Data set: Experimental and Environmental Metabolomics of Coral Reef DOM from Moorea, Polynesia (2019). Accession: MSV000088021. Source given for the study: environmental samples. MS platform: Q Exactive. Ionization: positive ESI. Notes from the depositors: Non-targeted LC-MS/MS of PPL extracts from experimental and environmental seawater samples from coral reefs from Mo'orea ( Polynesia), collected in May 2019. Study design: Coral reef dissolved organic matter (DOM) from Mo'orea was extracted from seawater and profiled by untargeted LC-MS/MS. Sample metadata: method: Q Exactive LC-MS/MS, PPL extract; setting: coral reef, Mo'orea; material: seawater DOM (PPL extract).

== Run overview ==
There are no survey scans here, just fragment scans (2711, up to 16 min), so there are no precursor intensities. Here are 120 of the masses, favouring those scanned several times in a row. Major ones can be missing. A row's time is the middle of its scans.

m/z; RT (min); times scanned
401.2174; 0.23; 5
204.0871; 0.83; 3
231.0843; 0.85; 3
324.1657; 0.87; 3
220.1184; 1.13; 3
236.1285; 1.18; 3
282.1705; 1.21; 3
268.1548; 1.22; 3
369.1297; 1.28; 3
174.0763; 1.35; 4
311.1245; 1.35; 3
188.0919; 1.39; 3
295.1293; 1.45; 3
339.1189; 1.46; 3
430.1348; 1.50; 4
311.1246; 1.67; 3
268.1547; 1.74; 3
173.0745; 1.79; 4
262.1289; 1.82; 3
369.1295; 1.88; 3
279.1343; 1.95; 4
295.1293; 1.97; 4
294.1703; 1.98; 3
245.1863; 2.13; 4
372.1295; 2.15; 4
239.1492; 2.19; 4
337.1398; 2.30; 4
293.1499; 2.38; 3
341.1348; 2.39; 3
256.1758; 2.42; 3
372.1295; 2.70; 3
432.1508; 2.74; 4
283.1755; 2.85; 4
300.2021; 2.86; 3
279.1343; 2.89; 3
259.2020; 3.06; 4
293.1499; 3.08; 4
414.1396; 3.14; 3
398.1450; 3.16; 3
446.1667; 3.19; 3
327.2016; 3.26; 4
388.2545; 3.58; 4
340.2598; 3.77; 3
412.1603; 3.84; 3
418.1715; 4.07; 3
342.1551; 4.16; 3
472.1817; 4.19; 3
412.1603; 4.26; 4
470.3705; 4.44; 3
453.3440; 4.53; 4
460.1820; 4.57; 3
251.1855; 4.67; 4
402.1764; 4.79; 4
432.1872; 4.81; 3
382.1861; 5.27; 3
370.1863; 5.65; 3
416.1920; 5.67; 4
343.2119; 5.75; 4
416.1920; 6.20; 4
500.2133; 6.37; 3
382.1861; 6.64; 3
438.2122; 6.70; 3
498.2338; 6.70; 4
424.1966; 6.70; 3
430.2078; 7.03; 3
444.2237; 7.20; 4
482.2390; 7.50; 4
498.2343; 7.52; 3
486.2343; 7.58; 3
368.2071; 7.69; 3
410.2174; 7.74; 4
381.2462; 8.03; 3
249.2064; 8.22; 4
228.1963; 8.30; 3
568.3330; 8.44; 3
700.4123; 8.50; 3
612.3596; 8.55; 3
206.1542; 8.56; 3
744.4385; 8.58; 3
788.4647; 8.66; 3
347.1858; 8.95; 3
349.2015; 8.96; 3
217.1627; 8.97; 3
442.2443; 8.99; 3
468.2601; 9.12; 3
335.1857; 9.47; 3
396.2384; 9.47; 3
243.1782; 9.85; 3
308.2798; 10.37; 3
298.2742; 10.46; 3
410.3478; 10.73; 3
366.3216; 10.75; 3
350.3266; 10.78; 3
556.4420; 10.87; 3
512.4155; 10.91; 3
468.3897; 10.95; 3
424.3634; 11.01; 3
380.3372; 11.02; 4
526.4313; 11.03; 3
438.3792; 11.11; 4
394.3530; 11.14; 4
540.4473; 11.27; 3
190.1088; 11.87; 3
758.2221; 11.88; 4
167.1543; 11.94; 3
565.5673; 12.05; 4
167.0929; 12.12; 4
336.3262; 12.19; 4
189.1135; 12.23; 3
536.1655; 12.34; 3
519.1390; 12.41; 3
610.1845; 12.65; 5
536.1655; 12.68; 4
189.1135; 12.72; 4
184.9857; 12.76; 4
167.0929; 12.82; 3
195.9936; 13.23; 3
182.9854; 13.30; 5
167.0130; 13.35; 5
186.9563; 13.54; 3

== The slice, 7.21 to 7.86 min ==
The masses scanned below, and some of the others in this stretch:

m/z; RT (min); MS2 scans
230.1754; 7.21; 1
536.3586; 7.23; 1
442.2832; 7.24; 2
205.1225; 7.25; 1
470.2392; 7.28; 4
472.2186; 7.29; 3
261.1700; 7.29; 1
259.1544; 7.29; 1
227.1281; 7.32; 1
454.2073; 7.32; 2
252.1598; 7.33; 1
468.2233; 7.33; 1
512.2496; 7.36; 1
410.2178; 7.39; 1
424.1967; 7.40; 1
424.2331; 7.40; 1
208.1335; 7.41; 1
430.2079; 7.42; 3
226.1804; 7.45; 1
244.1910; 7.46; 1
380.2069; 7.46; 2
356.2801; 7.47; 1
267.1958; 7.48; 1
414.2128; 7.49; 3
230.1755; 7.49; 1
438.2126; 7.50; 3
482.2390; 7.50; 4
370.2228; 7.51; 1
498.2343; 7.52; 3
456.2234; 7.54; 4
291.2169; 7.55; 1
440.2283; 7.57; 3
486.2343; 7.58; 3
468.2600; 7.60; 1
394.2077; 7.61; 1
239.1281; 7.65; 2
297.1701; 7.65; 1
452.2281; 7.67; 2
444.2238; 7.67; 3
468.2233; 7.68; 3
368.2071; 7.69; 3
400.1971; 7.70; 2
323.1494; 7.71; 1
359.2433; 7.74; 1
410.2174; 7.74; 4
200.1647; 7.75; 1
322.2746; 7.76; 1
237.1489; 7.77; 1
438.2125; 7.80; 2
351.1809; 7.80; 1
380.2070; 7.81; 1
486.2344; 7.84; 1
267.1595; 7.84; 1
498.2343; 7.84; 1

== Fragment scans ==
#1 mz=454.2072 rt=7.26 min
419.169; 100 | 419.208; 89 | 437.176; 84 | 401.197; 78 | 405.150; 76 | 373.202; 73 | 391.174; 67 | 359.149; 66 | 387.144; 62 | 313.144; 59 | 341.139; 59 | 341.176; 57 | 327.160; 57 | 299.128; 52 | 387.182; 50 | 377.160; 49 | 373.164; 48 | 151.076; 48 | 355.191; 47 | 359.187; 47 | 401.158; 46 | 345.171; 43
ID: Likely formula C22H28O9 ([M+NH4]+, ion C22H32NO9+).
Fragment ions: 387.144 = C21H23O7+; 377.160 = C20H25O7+ (loss of C2H7NO2); 373.164 = C21H25O6+; 359.187 = C21H27O5+ (loss of CH5NO4); 359.149 = C20H23O6+; 345.171 = C20H25O5+; 341.176 = C21H25O4+; 341.139 = C20H21O5+; 327.160 = C20H23O4+; 313.144 = C19H21O4+; 151.076 = C9H11O2+

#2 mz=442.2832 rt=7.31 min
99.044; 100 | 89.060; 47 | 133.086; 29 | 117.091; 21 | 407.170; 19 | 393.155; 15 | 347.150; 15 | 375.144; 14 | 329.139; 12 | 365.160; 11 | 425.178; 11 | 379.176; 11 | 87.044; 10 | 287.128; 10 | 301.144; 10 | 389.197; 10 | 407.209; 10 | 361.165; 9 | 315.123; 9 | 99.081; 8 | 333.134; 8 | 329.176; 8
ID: By mass alone: 133.086 C6H13O3+, 117.091 C6H13O2+, 99.081 C6H11O+, 99.044 C5H7O2+, 89.060 C4H9O2+, 87.044 C4H7O2+. Commonly read as 133.086 (polyethylene glycol unit), 89.060 (polyethylene glycol unit), though other structures fit. Formula: undetermined. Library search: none.

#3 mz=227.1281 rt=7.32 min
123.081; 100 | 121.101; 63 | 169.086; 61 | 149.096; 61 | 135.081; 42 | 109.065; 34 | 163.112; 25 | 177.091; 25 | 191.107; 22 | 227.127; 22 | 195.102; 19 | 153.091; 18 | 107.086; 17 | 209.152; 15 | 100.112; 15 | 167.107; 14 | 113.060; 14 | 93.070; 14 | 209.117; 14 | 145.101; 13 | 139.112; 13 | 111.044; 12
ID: Likely formula C12H18O4 ([M+H]+, ion C12H19O4+).
Fragment ions: 227.127 = C12H19O4+ precursor; 209.117 = C12H17O3+ (loss of H2O); 195.102 = C11H15O3+ (loss of CH4O); 191.107 = C12H15O2+ (loss of 2 H2O); 177.091 = C11H13O2+; 169.086 = C9H13O3+ (loss of C3H6O); 167.107 = C10H15O2+ (loss of C2H4O2); 163.112 = C11H15O+ (loss of CH2O2 + H2O); 153.091 = C9H13O2+ (loss of C3H6O2); 149.096 = C10H13O+ (loss of C2H6O3); 145.101 = C11H13+; 139.112 = C9H15O+ (loss of C3H4O3); 135.081 = C9H11O+ (loss of C3H8O3); 123.081 = C8H11O+; 121.101 = C9H13+; 113.060 = C6H9O2+; 111.044 = C6H7O2+; 109.065 = C7H9O+; 107.086 = C8H11+; 93.070 = C7H9+

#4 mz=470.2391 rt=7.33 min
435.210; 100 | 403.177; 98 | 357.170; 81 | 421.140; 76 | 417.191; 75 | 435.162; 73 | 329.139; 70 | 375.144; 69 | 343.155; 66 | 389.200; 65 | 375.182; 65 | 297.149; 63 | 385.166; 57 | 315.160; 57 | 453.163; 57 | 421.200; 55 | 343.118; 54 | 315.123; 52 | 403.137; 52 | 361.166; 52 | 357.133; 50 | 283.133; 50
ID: Likely formula C23H32O9 ([M+NH4]+, ion C23H36NO9+).

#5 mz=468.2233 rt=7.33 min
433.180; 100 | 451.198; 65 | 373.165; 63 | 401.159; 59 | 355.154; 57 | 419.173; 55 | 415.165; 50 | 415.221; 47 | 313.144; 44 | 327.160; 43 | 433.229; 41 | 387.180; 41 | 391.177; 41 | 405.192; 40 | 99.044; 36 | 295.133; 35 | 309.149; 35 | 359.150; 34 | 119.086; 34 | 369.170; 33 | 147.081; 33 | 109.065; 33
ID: Composition C23H34NO9+; not identified further.
Fragment ions: 451.198 = C23H31O9+ (loss of NH3); 415.221 = C20H33NO8+•; 405.192 = C22H29O7+ (loss of CH5NO2); 387.180 = C22H27O6+; 373.165 = C21H25O6+; 369.170 = C22H25O5+; 359.150 = C20H23O6+; 355.154 = C21H23O5+; 327.160 = C20H23O4+; 309.149 = C20H21O3+; 147.081 = C10H11O+; 119.086 = C9H11+; 109.065 = C7H9O+; 99.044 = C5H7O2+

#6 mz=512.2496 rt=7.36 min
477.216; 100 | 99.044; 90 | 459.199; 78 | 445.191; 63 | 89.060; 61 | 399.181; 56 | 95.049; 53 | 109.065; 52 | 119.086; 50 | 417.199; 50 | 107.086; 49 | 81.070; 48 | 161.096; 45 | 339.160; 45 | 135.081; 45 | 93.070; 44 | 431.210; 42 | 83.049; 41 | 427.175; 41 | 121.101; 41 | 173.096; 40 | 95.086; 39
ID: Composition C25H38NO10+; not identified further.
Fragment ions: 427.175 = C24H27O7+; 417.199 = C19H31NO9+•; 399.181 = C23H27O6+; 173.096 = C12H13O+; 161.096 = C11H13O+; 135.081 = C9H11O+; 121.101 = C9H13+; 119.086 = C9H11+; 109.065 = C7H9O+; 107.086 = C8H11+; 99.044 = C5H7O2+; 95.086 = C7H11+; 95.049 = C6H7O+; 93.070 = C7H9+; 89.060 = C4H9O2+; 83.049 = C5H7O+; 81.070 = C6H9+

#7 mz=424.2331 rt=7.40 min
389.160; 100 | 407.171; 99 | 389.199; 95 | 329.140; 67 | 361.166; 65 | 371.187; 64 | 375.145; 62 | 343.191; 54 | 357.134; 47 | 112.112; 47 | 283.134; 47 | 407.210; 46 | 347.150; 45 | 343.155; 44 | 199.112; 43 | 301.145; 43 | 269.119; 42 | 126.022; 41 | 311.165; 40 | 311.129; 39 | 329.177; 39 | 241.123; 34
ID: Composition C22H34NO7+; not identified further.

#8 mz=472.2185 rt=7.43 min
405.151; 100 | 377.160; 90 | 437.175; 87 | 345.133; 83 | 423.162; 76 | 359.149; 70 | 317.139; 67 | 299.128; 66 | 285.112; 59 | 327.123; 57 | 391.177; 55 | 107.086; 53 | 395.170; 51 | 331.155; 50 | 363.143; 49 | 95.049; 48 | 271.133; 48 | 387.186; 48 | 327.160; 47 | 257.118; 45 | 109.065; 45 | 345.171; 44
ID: Composition C22H34NO10+; not identified further.
Fragment ions: 395.170 = C20H27O8+ (loss of C2H7NO2); 391.177 = C21H27O7+; 377.160 = C20H25O7+; 363.143 = C19H23O7+; 359.149 = C20H23O6+; 345.171 = C20H25O5+; 345.133 = C19H21O6+; 331.155 = C19H23O5+; 327.160 = C20H23O4+; 327.123 = C19H19O5+; 257.118 = C16H17O3+; 109.065 = C7H9O+; 107.086 = C8H11+; 95.049 = C6H7O+

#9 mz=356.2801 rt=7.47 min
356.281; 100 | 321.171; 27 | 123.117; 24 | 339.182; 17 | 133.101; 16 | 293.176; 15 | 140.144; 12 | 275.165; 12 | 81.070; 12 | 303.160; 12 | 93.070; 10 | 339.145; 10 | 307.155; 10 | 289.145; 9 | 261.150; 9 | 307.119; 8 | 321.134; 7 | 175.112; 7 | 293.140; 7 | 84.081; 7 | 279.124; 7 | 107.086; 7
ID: Tentative composition C20H38NO4+. A better scan would help confirm this.

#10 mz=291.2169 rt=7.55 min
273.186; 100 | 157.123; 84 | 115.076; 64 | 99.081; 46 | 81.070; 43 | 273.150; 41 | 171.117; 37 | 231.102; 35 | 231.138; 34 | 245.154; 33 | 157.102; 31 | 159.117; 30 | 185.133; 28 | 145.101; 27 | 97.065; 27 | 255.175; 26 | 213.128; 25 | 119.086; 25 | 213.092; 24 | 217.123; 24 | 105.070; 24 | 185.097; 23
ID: Tentative composition C15H31O5+. A better scan would help confirm this.
Fragment ions: 159.117 = C12H15+; 157.123 = C9H17O2+; 157.102 = C12H13+; 145.101 = C11H13+; 119.086 = C9H11+; 115.076 = C6H11O2+; 105.070 = C8H9+; 99.081 = C6H11O+; 97.065 = C6H9O+; 81.070 = C6H9+

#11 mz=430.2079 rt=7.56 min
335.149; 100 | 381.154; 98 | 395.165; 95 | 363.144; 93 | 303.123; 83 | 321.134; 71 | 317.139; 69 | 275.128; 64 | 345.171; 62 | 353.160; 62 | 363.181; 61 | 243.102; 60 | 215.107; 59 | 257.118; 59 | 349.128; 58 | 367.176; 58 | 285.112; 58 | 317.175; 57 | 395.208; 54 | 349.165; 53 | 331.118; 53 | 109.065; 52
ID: Likely formula C20H28O9 ([M+NH4]+, ion C20H32NO9+).
Fragment ions: 381.154 = C19H25O8+; 367.176 = C19H27O7+ (loss of CH5NO2); 363.144 = C19H23O7+; 353.160 = C18H25O7+ (loss of C2H7NO2); 349.165 = C19H25O6+; 349.128 = C18H21O7+; 335.149 = C18H23O6+; 331.118 = C18H19O6+; 321.134 = C17H21O6+; 317.175 = C19H25O4+; 317.139 = C18H21O5+; 303.123 = C17H19O5+; 285.112 = C17H17O4+; 215.107 = C14H15O2+; 109.065 = C7H9O+

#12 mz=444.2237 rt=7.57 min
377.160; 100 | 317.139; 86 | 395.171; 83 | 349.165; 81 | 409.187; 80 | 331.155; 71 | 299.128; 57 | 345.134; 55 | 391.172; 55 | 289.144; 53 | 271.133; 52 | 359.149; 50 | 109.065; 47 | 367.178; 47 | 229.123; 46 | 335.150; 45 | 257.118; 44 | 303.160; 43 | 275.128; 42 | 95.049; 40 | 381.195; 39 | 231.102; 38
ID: Likely formula C21H30O9 ([M+NH4]+, ion C21H34NO9+).
Fragment ions: 409.187 = C21H29O8+ (loss of H2O + NH3); 395.171 = C20H27O8+; 377.160 = C20H25O7+; 359.149 = C20H23O6+; 349.165 = C19H25O6+; 345.134 = C19H21O6+; 335.150 = C18H23O6+; 331.155 = C19H23O5+; 317.139 = C18H21O5+; 303.160 = C18H23O4+; 299.128 = C18H19O4+; 231.102 = C14H15O3+; 229.123 = C15H17O2+; 109.065 = C7H9O+; 95.049 = C6H7O+

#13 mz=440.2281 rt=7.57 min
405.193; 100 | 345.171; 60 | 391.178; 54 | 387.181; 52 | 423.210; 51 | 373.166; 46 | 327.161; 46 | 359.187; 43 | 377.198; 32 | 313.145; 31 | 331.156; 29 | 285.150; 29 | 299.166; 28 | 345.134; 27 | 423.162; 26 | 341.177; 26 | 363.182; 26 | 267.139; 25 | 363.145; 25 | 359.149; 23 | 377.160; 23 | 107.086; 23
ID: Likely formula C22H30O8 ([M+NH4]+, ion C22H34NO8+).

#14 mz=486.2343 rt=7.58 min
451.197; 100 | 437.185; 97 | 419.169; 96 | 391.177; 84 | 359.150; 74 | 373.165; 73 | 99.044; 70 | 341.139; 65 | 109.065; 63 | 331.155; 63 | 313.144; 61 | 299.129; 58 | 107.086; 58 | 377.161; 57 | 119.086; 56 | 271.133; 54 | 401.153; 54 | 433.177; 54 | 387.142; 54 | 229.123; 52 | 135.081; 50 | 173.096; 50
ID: Composition C23H36NO10+; not identified further.
Fragment ions: 451.197 = C23H31O9+ (loss of H2O + NH3); 377.161 = C20H25O7+; 373.165 = C21H25O6+; 359.150 = C20H23O6+; 341.139 = C20H21O5+; 229.123 = C15H17O2+; 173.096 = C12H13O+; 135.081 = C9H11O+; 119.086 = C9H11+; 109.065 = C7H9O+; 107.086 = C8H11+; 99.044 = C5H7O2+

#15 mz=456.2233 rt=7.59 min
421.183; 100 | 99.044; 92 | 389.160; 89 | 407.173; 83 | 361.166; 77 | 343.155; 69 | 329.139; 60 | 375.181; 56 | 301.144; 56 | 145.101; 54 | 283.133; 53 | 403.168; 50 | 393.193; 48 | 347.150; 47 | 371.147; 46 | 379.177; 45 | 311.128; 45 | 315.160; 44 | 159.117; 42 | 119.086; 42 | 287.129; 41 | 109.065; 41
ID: Composition C22H34NO9+; not identified further.
Fragment ions: 389.160 = C21H25O7+; 375.181 = C21H27O6+; 361.166 = C20H25O6+; 347.150 = C19H23O6+; 343.155 = C20H23O5+; 329.139 = C19H21O5+; 315.160 = C19H23O4+; 311.128 = C19H19O4+; 159.117 = C12H15+; 145.101 = C11H13+; 119.086 = C9H11+; 109.065 = C7H9O+; 99.044 = C5H7O2+

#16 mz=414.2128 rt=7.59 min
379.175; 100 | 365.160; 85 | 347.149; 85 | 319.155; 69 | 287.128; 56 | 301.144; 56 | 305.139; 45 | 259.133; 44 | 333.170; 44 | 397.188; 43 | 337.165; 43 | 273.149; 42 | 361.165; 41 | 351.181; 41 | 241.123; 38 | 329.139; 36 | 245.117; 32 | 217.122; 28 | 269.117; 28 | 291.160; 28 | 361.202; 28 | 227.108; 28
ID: Likely formula C20H28O8 ([M+NH4]+, ion C20H32NO8+).
Fragment ions: 379.175 = C20H27O7+ (loss of H2O + NH3); 365.160 = C19H25O7+; 361.165 = C20H25O6+ (loss of 2 H2O + NH3); 351.181 = C19H27O6+ (loss of CH5NO2); 347.149 = C19H23O6+; 337.165 = C18H25O6+ (loss of C2H7NO2); 333.170 = C19H25O5+; 329.139 = C19H21O5+; 319.155 = C18H23O5+; 305.139 = C17H21O5+; 301.144 = C18H21O4+; 291.160 = C17H23O4+; 287.128 = C17H19O4+; 273.149 = C17H21O3+; 269.117 = C17H17O3+; 227.108 = C15H15O2+; 217.122 = C14H17O2+

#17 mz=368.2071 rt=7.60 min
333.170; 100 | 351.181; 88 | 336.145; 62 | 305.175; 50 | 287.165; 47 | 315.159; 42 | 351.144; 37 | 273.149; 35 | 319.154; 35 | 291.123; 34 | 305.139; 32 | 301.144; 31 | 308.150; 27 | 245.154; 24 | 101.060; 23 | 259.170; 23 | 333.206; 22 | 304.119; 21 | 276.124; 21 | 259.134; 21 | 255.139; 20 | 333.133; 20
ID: Composition C19H30NO6+; not identified further.
Fragment ions: 351.181 = C19H27O6+ (loss of NH3); 333.170 = C19H25O5+ (loss of H2O + NH3); 319.154 = C18H23O5+; 315.159 = C19H23O4+ (loss of 2 H2O + NH3); 308.150 = C16H22NO5+ (loss of C3H8O); 305.175 = C18H25O4+ (loss of CH5NO2); 305.139 = C17H21O5+; 301.144 = C18H21O4+; 291.123 = C16H19O5+; 287.165 = C18H23O3+; 273.149 = C17H21O3+; 259.170 = C17H23O2+; 259.134 = C16H19O3+; 255.139 = C17H19O2+; 245.154 = C16H21O2+; 101.060 = C5H9O2+

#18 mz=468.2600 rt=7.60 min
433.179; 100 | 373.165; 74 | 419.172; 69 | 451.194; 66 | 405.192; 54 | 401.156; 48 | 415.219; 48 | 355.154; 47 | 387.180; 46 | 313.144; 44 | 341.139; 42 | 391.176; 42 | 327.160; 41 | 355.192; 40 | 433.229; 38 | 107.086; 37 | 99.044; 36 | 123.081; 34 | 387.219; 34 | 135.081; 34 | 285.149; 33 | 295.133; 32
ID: Likely formula C24H34O8 ([M+NH4]+, ion C24H38NO8+).
Fragment ions: 405.192 = C22H29O7+; 391.176 = C21H27O7+; 387.180 = C22H27O6+; 373.165 = C21H25O6+; 355.192 = C22H27O4+; 355.154 = C21H23O5+; 135.081 = C9H11O+; 123.081 = C8H11O+; 107.086 = C8H11+; 99.044 = C5H7O2+

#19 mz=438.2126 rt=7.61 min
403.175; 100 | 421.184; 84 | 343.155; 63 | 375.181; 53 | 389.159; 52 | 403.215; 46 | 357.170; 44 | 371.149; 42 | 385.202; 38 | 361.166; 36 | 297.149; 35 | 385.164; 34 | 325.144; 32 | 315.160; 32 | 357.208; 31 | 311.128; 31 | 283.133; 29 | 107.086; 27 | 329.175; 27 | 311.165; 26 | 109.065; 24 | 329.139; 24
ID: Likely formula C22H28O8 ([M+NH4]+, ion C22H32NO8+).
Fragment ions: 403.175 = C22H27O7+ (loss of H2O + NH3); 389.159 = C21H25O7+; 385.164 = C22H25O6+ (loss of 2 H2O + NH3); 375.181 = C21H27O6+ (loss of CH5NO2); 371.149 = C21H23O6+; 361.166 = C20H25O6+ (loss of C2H7NO2); 357.170 = C21H25O5+; 343.155 = C20H23O5+; 329.175 = C20H25O4+; 329.139 = C19H21O5+; 325.144 = C20H21O4+; 315.160 = C19H23O4+; 311.165 = C20H23O3+; 311.128 = C19H19O4+; 297.149 = C19H21O3+; 109.065 = C7H9O+; 107.086 = C8H11+

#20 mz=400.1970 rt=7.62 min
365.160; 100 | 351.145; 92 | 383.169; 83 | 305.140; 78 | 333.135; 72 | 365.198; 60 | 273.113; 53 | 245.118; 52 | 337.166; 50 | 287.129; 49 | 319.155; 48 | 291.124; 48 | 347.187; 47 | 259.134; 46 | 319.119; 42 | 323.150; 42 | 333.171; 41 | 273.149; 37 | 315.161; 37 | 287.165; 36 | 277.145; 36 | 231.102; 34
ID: Likely formula C19H26O8 ([M+NH4]+, ion C19H30NO8+).
Fragment ions: 365.160 = C19H25O7+ (loss of H2O + NH3); 351.145 = C18H23O7+; 337.166 = C18H25O6+ (loss of CH5NO2); 333.135 = C18H21O6+; 323.150 = C17H23O6+ (loss of C2H7NO2); 319.155 = C18H23O5+; 319.119 = C17H19O6+; 305.140 = C17H21O5+; 291.124 = C16H19O5+; 287.165 = C18H23O3+; 277.145 = C16H21O4+; 273.149 = C17H21O3+; 273.113 = C16H17O4+; 259.134 = C16H19O3+

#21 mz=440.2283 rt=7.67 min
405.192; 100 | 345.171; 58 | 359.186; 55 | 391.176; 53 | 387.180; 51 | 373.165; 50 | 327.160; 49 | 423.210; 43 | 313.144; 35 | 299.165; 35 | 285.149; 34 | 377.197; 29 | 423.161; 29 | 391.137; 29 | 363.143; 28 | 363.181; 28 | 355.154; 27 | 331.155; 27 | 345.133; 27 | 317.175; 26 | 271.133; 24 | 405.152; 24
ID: Likely formula C22H30O8 ([M+NH4]+, ion C22H34NO8+).
Fragment ions: 405.192 = C22H29O7+ (loss of H2O + NH3); 391.176 = C21H27O7+; 387.180 = C22H27O6+ (loss of 2 H2O + NH3); 377.197 = C21H29O6+ (loss of CH5NO2); 373.165 = C21H25O6+; 363.181 = C20H27O6+ (loss of C2H7NO2); 363.143 = C19H23O7+; 359.186 = C21H27O5+; 355.154 = C21H23O5+; 345.171 = C20H25O5+; 345.133 = C19H21O6+; 331.155 = C19H23O5+; 327.160 = C20H23O4+; 317.175 = C19H25O4+; 313.144 = C19H21O4+; 299.165 = C19H23O3+

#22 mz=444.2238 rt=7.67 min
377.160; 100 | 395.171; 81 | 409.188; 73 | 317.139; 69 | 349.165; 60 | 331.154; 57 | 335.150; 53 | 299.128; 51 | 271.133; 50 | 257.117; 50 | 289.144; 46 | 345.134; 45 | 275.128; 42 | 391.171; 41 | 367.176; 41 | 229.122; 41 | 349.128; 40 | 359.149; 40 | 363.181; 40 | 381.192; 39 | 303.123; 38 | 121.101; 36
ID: Likely formula C21H30O9 ([M+NH4]+, ion C21H34NO9+).
Fragment ions: 409.188 = C21H29O8+ (loss of H2O + NH3); 395.171 = C20H27O8+; 381.192 = C20H29O7+ (loss of CH5NO2); 377.160 = C20H25O7+; 367.176 = C19H27O7+ (loss of C2H7NO2); 363.181 = C20H27O6+; 359.149 = C20H23O6+; 349.165 = C19H25O6+; 349.128 = C18H21O7+; 345.134 = C19H21O6+; 335.150 = C18H23O6+; 331.154 = C19H23O5+; 317.139 = C18H21O5+; 299.128 = C18H19O4+; 229.122 = C15H17O2+; 121.101 = C9H13+

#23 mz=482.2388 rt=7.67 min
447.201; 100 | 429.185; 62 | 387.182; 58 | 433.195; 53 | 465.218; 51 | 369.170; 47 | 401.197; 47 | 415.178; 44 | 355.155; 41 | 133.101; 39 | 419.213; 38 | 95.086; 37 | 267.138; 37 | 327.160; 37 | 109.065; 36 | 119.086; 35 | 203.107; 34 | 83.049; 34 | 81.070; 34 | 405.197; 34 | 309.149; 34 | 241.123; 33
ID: Likely formula C24H32O9 ([M+NH4]+, ion C24H36NO9+).
Fragment ions: 447.201 = C24H31O8+ (loss of H2O + NH3); 401.197 = C23H29O6+; 369.170 = C22H25O5+; 355.155 = C21H23O5+; 241.123 = C16H17O2+; 203.107 = C13H15O2+; 133.101 = C10H13+; 119.086 = C9H11+; 109.065 = C7H9O+; 95.086 = C7H11+; 83.049 = C5H7O+; 81.070 = C6H9+

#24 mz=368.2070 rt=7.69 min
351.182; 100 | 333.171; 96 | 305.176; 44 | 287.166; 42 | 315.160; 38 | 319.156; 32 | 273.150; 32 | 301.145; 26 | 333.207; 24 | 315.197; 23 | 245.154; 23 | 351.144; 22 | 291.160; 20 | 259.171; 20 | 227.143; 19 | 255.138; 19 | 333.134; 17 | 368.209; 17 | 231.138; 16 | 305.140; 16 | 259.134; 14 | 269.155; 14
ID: Likely formula C19H26O6 ([M+NH4]+, ion C19H30NO6+).
Fragment ions: 368.209 = C19H30NO6+ precursor; 333.171 = C19H25O5+ (loss of H2O + NH3); 315.160 = C19H23O4+ (loss of 2 H2O + NH3); 305.140 = C17H21O5+; 291.160 = C17H23O4+ (loss of C2H7NO2); 287.166 = C18H23O3+; 273.150 = C17H21O3+; 269.155 = C18H21O2+; 259.171 = C17H23O2+; 255.138 = C17H19O2+; 245.154 = C16H21O2+; 231.138 = C15H19O2+; 227.143 = C16H19O+

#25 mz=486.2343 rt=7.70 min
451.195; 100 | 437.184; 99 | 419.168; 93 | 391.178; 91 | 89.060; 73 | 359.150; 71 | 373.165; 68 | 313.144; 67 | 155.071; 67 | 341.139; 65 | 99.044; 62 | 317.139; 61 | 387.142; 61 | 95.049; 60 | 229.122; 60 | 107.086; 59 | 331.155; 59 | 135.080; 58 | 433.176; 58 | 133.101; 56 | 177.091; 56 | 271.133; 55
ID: Likely formula C23H32O10 ([M+NH4]+, ion C23H36NO10+).
Fragment ions: 373.165 = C21H25O6+; 359.150 = C20H23O6+; 341.139 = C20H21O5+; 229.122 = C15H17O2+; 177.091 = C11H13O2+; 155.071 = C8H11O3+; 135.080 = C9H11O+; 133.101 = C10H13+; 107.086 = C8H11+; 99.044 = C5H7O2+; 95.049 = C6H7O+; 89.060 = C4H9O2+

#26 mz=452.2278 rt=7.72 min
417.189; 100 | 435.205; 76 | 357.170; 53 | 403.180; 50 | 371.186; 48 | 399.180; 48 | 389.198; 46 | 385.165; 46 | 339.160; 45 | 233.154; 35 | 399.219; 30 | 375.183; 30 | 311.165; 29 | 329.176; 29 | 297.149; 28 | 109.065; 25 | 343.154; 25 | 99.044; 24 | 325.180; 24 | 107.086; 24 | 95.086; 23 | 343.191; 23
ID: Likely formula C23H30O8 ([M+NH4]+, ion C23H34NO8+).
Fragment ions: 399.180 = C23H27O6+ (loss of 2 H2O + NH3); 385.165 = C22H25O6+; 371.186 = C22H27O5+; 357.170 = C21H25O5+; 343.191 = C21H27O4+; 343.154 = C20H23O5+; 339.160 = C21H23O4+; 329.176 = C20H25O4+; 325.180 = C21H25O3+; 311.165 = C20H23O3+; 233.154 = C15H21O2+; 109.065 = C7H9O+; 107.086 = C8H11+; 99.044 = C5H7O2+; 95.086 = C7H11+

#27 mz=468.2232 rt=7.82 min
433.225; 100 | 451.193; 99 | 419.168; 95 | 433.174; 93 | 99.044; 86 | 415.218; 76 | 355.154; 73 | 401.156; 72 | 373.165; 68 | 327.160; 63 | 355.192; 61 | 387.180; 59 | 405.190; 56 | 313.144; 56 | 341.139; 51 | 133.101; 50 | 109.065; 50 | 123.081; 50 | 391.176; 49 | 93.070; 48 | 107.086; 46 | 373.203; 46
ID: Likely formula C23H30O9 ([M+NH4]+, ion C23H34NO9+).
Fragment ions: 405.190 = C22H29O7+ (loss of CH5NO2); 391.176 = C21H27O7+ (loss of C2H7NO2); 387.180 = C22H27O6+; 373.165 = C21H25O6+; 355.192 = C22H27O4+; 355.154 = C21H23O5+; 341.139 = C20H21O5+; 327.160 = C20H23O4+; 133.101 = C10H13+; 123.081 = C8H11O+; 109.065 = C7H9O+; 107.086 = C8H11+; 99.044 = C5H7O2+; 93.070 = C7H9+

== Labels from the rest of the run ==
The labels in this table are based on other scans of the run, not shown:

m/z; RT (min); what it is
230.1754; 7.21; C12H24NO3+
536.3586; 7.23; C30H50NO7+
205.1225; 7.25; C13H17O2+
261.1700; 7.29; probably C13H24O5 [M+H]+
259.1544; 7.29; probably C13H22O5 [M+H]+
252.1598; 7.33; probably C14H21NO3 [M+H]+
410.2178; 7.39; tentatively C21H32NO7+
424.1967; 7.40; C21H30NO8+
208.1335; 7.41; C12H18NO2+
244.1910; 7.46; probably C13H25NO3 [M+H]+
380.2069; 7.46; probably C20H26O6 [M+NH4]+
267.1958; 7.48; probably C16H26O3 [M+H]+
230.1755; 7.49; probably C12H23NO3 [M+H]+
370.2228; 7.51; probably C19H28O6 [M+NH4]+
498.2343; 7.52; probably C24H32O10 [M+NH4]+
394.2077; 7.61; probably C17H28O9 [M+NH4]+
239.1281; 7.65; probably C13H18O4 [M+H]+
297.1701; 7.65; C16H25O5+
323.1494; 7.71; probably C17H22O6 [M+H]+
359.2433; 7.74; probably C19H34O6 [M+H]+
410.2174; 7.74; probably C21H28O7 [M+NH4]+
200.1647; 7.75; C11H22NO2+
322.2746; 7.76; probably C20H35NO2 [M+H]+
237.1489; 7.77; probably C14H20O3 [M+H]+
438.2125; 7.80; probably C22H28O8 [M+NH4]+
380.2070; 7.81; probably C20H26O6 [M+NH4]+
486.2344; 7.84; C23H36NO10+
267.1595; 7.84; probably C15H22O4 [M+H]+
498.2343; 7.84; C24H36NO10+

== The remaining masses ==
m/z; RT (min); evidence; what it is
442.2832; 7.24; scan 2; unknown
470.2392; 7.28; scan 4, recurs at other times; probably C23H32O9 [M+NH4]+ (perhaps background, or a peak's tail)
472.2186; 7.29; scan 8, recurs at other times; C22H34NO10+ (perhaps background, or a peak's tail)
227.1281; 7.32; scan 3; probably C12H18O4 [M+H]+
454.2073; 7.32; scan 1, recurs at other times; probably C22H28O9 [M+NH4]+ (perhaps background, or a peak's tail)
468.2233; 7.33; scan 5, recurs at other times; C23H34NO9+ (perhaps background, or a peak's tail)
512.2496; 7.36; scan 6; C25H38NO10+
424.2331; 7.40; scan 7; probably C22H34NO7+
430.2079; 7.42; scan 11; probably C20H28O9 [M+NH4]+
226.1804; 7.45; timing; probably [M+H-H2O]+ of the molecule that gives 244.1910 (C13H25NO3)
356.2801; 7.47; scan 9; tentatively C20H38NO4+
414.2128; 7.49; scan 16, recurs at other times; probably C20H28O8 [M+NH4]+ (perhaps background, or a peak's tail)
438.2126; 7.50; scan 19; probably C22H28O8 [M+NH4]+
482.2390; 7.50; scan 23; probably C24H32O9 [M+NH4]+
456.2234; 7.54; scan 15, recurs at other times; C22H34NO9+ (perhaps background, or a peak's tail)
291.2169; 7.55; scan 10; tentatively C15H31O5+
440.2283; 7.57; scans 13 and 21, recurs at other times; probably C22H30O8 [M+NH4]+ (perhaps background, or a peak's tail)
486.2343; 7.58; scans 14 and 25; probably C23H32O10 [M+NH4]+
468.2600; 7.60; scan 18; probably C24H34O8 [M+NH4]+
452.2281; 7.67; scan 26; probably C23H30O8 [M+NH4]+
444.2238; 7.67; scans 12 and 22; probably C21H30O9 [M+NH4]+
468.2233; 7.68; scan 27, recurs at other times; probably C23H30O9 [M+NH4]+ (perhaps background, or a peak's tail)
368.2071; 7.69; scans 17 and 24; probably C19H26O6 [M+NH4]+
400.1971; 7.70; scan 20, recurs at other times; probably C19H26O8 [M+NH4]+ (perhaps background, or a peak's tail)
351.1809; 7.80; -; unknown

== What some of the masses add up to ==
- At 7.46 min, 2 masses probably come from one molecule, C13H25NO3: 244.1910 [M+H]+ and 226.1804 [M+H-H2O]+.